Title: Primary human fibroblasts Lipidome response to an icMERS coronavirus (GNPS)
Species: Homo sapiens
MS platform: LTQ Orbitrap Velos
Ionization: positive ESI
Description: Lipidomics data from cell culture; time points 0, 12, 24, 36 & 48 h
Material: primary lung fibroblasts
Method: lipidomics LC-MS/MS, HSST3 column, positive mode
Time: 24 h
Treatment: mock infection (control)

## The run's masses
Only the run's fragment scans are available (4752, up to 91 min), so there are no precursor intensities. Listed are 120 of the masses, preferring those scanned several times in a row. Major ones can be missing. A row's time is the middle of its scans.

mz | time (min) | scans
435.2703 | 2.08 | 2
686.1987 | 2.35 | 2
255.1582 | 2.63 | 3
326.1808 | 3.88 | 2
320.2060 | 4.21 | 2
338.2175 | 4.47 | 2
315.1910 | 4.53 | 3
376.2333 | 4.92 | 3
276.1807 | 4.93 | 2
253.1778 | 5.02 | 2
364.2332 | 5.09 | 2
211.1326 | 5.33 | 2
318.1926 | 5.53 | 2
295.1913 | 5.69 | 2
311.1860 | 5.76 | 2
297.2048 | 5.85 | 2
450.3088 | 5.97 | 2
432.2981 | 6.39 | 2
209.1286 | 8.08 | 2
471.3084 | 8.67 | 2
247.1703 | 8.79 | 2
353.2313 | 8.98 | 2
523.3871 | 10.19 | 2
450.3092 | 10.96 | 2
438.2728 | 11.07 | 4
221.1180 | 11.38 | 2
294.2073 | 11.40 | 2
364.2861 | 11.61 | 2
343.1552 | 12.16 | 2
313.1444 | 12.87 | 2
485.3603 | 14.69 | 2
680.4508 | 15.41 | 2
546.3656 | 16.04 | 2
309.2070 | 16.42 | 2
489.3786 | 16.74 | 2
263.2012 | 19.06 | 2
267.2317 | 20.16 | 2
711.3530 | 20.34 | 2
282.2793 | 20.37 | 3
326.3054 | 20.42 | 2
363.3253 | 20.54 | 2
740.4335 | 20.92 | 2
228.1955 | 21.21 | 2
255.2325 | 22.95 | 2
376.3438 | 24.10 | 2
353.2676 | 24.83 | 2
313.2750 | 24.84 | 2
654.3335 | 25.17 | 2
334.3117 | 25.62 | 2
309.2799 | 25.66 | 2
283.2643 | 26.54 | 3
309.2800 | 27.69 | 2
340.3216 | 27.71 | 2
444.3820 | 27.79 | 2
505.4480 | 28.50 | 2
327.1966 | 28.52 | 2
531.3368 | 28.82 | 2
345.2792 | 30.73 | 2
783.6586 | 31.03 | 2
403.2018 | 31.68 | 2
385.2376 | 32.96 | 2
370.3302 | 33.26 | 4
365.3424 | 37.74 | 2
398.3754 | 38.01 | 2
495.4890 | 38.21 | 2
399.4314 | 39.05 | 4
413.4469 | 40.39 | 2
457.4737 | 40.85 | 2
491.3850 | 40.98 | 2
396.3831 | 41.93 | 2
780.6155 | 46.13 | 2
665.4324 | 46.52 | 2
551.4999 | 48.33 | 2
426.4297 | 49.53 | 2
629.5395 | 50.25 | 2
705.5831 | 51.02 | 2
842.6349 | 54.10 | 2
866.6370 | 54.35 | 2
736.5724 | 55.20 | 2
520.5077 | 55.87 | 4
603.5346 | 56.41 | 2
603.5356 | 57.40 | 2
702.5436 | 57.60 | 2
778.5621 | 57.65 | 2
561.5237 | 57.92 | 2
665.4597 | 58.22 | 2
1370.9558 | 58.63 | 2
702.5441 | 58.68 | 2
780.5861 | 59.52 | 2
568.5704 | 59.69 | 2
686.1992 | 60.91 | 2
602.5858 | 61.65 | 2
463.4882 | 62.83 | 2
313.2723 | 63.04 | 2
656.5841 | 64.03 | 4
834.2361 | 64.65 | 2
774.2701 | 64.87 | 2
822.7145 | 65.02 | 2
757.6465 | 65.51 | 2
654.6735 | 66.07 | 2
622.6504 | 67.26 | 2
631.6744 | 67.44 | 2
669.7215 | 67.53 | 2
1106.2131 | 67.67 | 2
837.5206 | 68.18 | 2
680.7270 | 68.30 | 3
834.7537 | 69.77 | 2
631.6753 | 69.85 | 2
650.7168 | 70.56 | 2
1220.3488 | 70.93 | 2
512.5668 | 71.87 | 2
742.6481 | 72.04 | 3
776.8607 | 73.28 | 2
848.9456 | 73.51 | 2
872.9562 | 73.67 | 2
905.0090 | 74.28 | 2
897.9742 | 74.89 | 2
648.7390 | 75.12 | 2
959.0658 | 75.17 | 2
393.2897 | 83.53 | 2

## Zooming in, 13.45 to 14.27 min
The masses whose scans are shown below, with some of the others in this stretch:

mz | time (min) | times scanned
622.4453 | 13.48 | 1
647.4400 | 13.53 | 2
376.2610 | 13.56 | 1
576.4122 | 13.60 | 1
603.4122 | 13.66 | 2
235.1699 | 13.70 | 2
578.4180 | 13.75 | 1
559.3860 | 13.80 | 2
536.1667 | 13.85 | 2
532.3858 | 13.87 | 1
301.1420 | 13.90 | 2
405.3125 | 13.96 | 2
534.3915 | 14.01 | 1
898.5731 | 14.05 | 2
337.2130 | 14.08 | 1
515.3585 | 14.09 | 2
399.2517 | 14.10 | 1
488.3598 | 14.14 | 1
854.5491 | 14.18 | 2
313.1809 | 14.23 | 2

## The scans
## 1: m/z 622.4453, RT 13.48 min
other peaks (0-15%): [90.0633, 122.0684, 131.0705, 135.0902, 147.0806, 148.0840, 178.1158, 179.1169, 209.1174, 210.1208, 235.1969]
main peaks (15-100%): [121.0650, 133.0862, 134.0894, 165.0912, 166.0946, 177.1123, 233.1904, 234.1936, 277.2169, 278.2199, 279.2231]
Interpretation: Best ion formula, uncertain: C32H62NO10+. What was isolated is the M+2 isotope of that ion.

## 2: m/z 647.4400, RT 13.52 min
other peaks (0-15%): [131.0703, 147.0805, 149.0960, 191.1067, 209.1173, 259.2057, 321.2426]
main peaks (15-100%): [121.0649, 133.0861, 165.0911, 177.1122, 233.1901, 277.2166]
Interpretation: Tentatively Oxtoxynol-10, CC(C)(C)CC(C)(C)c1ccc(OCCOCCOCCOCCOCCOCCOCCOCCOCCOCCO)cc1 or a related isomer (C34H62O11, [M+H]+).
Structure candidates for C34H62O11 [M+H]+, most likely first: Oxtoxynol-10, CC(C)(C)CC(C)(C)c1ccc(OCCOCCOCCOCCOCCOCCOCCOCCOCCOCCO)cc1: 38%; CCCCCCCCc1ccc(OCCOCCOCCOCCOCCOCCOCCOCCOCCOCCO)cc1: 10%; CC(C)(C)CC(C)(C)c1ccccc1OCCOCCOCCOCCOCCOCCOCCOCCOCCOCCO: 4%; other: 48%
Annotated peaks: 321.2426 C20H33O3+; 277.2166 C18H29O2+; 259.2057 C18H27O+; 233.1901 C16H25O+; 209.1173 C12H17O3+; 191.1067 C12H15O2+; 177.1122 C8H17O4+; 165.0911 C10H13O2+; 149.0960 C10H13O+; 147.0805 C10H11O+; 133.0861 C6H13O3+; 131.0703 C6H11O3+; 121.0649 C8H9O+

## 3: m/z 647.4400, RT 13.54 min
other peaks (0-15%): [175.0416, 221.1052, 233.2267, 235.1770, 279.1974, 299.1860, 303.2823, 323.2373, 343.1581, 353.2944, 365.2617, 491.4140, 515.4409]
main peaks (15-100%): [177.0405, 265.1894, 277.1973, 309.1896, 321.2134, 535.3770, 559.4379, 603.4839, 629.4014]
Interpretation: Composition C34H63O11+; not identified further. This scan alone may not settle the call. Some main peaks are unassigned, so the spectrum may be mixed.

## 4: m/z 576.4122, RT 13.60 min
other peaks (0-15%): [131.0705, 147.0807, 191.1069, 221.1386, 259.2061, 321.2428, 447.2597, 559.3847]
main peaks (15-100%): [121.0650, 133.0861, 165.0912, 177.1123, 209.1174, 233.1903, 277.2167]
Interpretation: Tentatively Anapoe-X-114, CC(C)(C)CC(C)(C)c1ccc(OCCOCCOCCOCCOCCOCCOCCOCCO)cc1 or a related isomer (C30H54O9, [M+NH4]+). Class: Benzene and substituted derivatives.
Structure candidates for C30H54O9 [M+NH4]+, most likely first: Anapoe-X-114, CC(C)(C)CC(C)(C)c1ccc(OCCOCCOCCOCCOCCOCCOCCOCCO)cc1: 36%; other: 64%
Annotated peaks: 559.3847 C30H55O9+ (loss of NH3); 447.2597 C22H39O9+; 277.2167 C18H29O2+; 259.2061 C18H27O+; 233.1903 C16H25O+; 221.1386 C10H21O5+; 209.1174 C12H17O3+; 191.1069 C12H15O2+; 177.1123 C8H17O4+; 165.0912 C10H13O2+; 147.0807 C10H11O+; 133.0861 C6H13O3+; 131.0705 C6H11O3+; 121.0650 C8H9O+

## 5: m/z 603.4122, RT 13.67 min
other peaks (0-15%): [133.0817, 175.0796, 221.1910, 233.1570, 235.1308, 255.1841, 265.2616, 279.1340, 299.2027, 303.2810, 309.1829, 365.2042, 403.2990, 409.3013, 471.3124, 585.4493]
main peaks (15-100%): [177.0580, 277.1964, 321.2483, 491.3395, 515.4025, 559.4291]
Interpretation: Best ion formula, uncertain: C32H59O10+. This scan alone may not settle the call.

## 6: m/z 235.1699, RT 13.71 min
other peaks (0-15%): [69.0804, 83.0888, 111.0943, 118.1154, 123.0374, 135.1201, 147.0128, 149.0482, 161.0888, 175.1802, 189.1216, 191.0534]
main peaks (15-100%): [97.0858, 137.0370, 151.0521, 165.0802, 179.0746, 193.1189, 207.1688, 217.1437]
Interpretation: Composition C15H23O2+; not identified further. This scan alone may not settle the call. Some main peaks are unassigned, so the spectrum may be mixed.

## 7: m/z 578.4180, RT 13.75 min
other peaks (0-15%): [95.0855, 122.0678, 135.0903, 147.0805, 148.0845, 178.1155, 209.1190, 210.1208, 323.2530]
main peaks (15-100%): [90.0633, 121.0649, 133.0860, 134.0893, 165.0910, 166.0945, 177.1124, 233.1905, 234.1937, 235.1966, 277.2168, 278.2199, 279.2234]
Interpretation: Fragments with one fitting formula: 95.0855 C7H11+. Formula: undetermined. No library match.

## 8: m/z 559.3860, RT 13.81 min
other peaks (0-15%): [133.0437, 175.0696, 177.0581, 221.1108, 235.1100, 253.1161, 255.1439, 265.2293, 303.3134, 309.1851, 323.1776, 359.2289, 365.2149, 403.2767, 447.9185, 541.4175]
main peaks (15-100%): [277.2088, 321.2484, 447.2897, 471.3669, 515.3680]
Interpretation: Composition C30H55O9+; not identified further. This scan alone may not settle the call. Some main peaks are unassigned, so the spectrum may be mixed.

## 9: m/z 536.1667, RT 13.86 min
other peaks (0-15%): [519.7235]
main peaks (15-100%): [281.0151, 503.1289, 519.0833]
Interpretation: Reads as siloxane background ion. This scan alone may not settle the call.

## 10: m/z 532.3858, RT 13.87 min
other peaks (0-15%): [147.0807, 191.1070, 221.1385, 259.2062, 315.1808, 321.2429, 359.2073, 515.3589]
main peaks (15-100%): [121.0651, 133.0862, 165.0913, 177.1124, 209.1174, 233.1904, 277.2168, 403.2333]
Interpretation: Tentatively CC(C)(C)CC(C)(C)c1ccc(OCCOCCOCCOCCOCCOCCOCCO)cc1 or a related isomer (C28H50O8, [M+NH4]+). Class: Benzene and substituted derivatives.
Structure candidates for C28H50O8 [M+NH4]+, most likely first: CC(C)(C)CC(C)(C)c1ccc(OCCOCCOCCOCCOCCOCCOCCO)cc1: 43%; other: 57%
Annotated peaks: 515.3589 C28H51O8+ (loss of NH3); 403.2333 C20H35O8+; 359.2073 C18H31O7+; 315.1808 C16H27O6+; 277.2168 C18H29O2+; 259.2062 C18H27O+; 233.1904 C16H25O+; 209.1174 C12H17O3+; 191.1070 C12H15O2+; 165.0913 C10H13O2+; 147.0807 C10H11O+; 121.0651 C8H9O+

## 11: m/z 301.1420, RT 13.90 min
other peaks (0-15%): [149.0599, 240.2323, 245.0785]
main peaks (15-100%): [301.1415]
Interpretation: Composition C16H22NaO4+; not identified further.
Annotated peaks: 301.1415 C16H22NaO4+ (precursor); 245.0785 C12H14NaO4+ (loss of C4H8); 149.0599 C9H9O2+

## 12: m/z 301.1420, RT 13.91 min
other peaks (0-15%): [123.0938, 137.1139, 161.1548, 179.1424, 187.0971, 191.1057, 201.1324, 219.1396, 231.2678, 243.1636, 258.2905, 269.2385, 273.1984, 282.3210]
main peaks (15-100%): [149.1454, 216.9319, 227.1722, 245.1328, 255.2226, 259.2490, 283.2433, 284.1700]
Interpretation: Best ion formula, uncertain: C16H22NaO4+. This scan alone may not settle the call.

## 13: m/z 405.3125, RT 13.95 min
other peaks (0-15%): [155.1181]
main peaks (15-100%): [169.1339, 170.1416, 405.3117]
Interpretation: Formula candidates: C24H41N2O3+, score 0.61. If right, neutral C24H40N2O3, [M+H]+. Under C24H41N2O3+: peaks explained: 169.1339 C9H17N2O+, 155.1181 C8H15N2O+. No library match.

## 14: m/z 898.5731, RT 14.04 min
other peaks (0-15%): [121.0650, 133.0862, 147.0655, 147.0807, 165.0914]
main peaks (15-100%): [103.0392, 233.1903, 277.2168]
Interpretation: C44H84NO17+; most likely C44H80O17 as [M+NH4]+. No structure assigned.
Structure candidates for C44H80O17 [M+NH4]+, most likely first: CCCCCCCCc1ccc(OCCOCCOCCOCCOCCOCCOCCOCCOCCOCCOCCOCCOCCOCCOCC(=O)O)cc1: 23%; CC(C)(C)CC(C)(C)c1ccc(OCCOCCOCCOCCOCCOCCOCCOCCOCCOCCOCCOCCOCCOCCOCC(=O)O)cc1 (in silico): 9%; other: 68%
Annotated peaks: 277.2168 C18H29O2+; 233.1903 C16H25O+; 165.0914 C10H13O2+; 147.0807 C10H11O+; 147.0655 C6H11O4+; 133.0862 C6H13O3+; 121.0650 C8H9O+; 103.0392 C4H7O3+

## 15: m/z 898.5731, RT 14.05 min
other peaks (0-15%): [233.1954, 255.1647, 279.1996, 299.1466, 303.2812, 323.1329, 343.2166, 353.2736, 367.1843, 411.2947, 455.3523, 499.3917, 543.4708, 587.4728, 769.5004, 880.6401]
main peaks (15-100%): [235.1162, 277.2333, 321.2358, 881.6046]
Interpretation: Composition C44H84NO17+; not identified further. This scan alone may not settle the call. Some main peaks are unassigned, so the spectrum may be mixed.

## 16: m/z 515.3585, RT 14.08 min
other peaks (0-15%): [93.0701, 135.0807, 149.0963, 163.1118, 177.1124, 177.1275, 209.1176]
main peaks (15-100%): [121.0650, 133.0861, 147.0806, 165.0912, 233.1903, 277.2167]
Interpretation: Tentatively CC(C)(C)CC(C)(C)c1ccc(OCCOCCOCCOCCOCCOCCOCCO)cc1 or a related isomer (C28H50O8, [M+H]+). Class: Benzene and substituted derivatives.
Structure candidates for C28H50O8 [M+H]+, most likely first: CC(C)(C)CC(C)(C)c1ccc(OCCOCCOCCOCCOCCOCCOCCO)cc1: 49%; CCCCCCCCc1ccc(OCCOCCOCCOCCOCCOCCOCCO)cc1: 3%; other: 48%
Annotated peaks: 277.2167 C18H29O2+; 233.1903 C16H25O+; 209.1176 C12H17O3+; 177.1275 C12H17O+; 165.0912 C10H13O2+; 163.1118 C11H15O+; 149.0963 C10H13O+; 147.0806 C10H11O+; 135.0807 C9H11O+; 121.0650 C8H9O+; 93.0701 C7H9+

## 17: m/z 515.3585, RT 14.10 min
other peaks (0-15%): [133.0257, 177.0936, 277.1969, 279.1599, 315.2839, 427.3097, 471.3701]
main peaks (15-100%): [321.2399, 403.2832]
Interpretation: [M+H]+ of C28H50O8; best candidate, uncertain: CC(C)(C)CC(C)(C)c1ccc(OCCOCCOCCOCCOCCOCCOCCO)cc1. Class: Benzene and substituted derivatives. This scan alone may not settle the call.
Structure candidates for C28H50O8 [M+H]+, most likely first: CC(C)(C)CC(C)(C)c1ccc(OCCOCCOCCOCCOCCOCCOCCO)cc1: 61%; CCCCCCCCc1ccc(OCCOCCOCCOCCOCCOCCOCCO)cc1: 3%; other: 36%
Annotated peaks: 471.3701 C27H51O6+ (loss of CO2); 427.3097 C24H43O6+ (loss of C4H8O2); 403.2832 C25H39O4+; 279.1599 C16H23O4+; 277.1969 C21H25+

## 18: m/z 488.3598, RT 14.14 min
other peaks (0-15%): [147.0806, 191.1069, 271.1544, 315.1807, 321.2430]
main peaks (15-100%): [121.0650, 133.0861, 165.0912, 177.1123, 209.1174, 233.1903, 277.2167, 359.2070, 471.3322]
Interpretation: Tentatively CC(C)(C)CC(C)(C)c1ccc(OCCOCCOCCOCCOCCOCCO)cc1 or a related isomer (C26H46O7, [M+NH4]+). Class: Benzene and substituted derivatives.
Structure candidates for C26H46O7 [M+NH4]+, most likely first: CC(C)(C)CC(C)(C)c1ccc(OCCOCCOCCOCCOCCOCCO)cc1: 42%; other: 58%
Annotated peaks: 471.3322 C26H47O7+ (loss of NH3); 359.2070 C18H31O7+; 315.1807 C16H27O6+; 271.1544 C14H23O5+; 233.1903 C16H25O+; 209.1174 C12H17O3+; 191.1069 C12H15O2+; 165.0912 C10H13O2+; 147.0806 C10H11O+; 121.0650 C8H9O+

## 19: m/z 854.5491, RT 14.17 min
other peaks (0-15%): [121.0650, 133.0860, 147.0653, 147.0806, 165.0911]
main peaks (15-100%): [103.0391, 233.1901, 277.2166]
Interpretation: Tentatively CCCCCCCCc1ccc(OCCOCCOCCOCCOCCOCCOCCOCCOCCOCCOCCOCCOCCOCC(=O)O)cc1 or a related isomer (C42H76O16, [M+NH4]+).
Annotated peaks: 277.2166 C18H29O2+; 233.1901 C16H25O+; 165.0911 C10H13O2+; 147.0806 C10H11O+; 147.0653 C6H11O4+; 133.0860 C6H13O3+; 121.0650 C8H9O+; 103.0391 C4H7O3+

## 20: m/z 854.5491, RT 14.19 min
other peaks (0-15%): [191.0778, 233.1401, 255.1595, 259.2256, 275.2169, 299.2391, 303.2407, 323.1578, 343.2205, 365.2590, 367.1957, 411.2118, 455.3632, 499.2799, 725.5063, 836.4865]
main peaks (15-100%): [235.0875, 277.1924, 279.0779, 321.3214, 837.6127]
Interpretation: Composition C42H80NO16+; not identified further. This scan alone may not settle the call. Some main peaks are unassigned, so the spectrum may be mixed.

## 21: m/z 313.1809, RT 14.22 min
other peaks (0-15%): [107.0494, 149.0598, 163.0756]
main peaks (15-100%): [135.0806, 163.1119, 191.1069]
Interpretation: Composition C20H25O3+; not identified further.
Annotated peaks: 191.1069 C12H15O2+; 163.1119 C11H15O+; 163.0756 C10H11O2+; 149.0598 C9H9O2+; 135.0806 C9H11O+; 107.0494 C7H7O+

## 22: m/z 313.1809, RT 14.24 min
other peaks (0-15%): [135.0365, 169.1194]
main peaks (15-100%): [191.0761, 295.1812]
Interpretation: Composition C20H25O3+; not identified further. This scan alone may not settle the call. Some main peaks are unassigned, so the spectrum may be mixed.

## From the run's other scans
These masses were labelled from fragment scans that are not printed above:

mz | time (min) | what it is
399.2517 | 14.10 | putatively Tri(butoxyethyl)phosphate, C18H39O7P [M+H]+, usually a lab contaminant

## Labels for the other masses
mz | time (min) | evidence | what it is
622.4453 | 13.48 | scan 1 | perhaps an isotope peak of C32H62NO10+
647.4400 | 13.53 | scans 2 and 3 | tentatively Oxtoxynol-10 or an isomer, C34H62O11 [M+H]+, usually a lab contaminant
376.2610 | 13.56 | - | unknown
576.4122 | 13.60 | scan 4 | tentatively Anapoe-X-114 or an isomer, C30H54O9 [M+NH4]+, usually a lab contaminant
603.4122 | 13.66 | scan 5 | tentatively C32H59O10+
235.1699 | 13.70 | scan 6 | probably C15H23O2+ (the spectrum may be mixed)
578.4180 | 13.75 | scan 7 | unknown
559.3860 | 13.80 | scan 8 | probably C30H55O9+ (the spectrum may be mixed)
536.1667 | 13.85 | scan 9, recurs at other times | probably a siloxane background ion (perhaps background, or a peak's tail)
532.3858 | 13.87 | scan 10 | tentatively CC(C)(C)CC(C)(C)c1ccc(OCCOCCOCCOCCOCCOCCOCCO)cc1 or an isomer, C28H50O8 [M+NH4]+, usually a lab contaminant
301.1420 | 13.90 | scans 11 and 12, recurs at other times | C16H22NaO4+ (perhaps background, or a peak's tail)
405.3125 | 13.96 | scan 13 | unknown
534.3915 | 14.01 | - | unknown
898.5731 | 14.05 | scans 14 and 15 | probably C44H80O17 [M+NH4]+, in a PEG-type series, so probably a contaminant
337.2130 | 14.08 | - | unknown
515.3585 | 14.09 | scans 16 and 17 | tentatively CC(C)(C)CC(C)(C)c1ccc(OCCOCCOCCOCCOCCOCCOCCO)cc1 or an isomer, C28H50O8 [M+H]+, usually a lab contaminant
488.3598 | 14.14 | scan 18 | tentatively CC(C)(C)CC(C)(C)c1ccc(OCCOCCOCCOCCOCCOCCO)cc1 or an isomer, C26H46O7 [M+NH4]+, usually a lab contaminant
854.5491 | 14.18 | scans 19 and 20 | tentatively CCCCCCCCc1ccc(OCCOCCOCCOCCOCCOCCOCCOCCOCCOCCOCCOCCOCCOCC(=O)O)cc1 or an isomer, C42H76O16 [M+NH4]+, usually a lab contaminant
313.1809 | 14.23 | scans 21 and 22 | C20H25O3+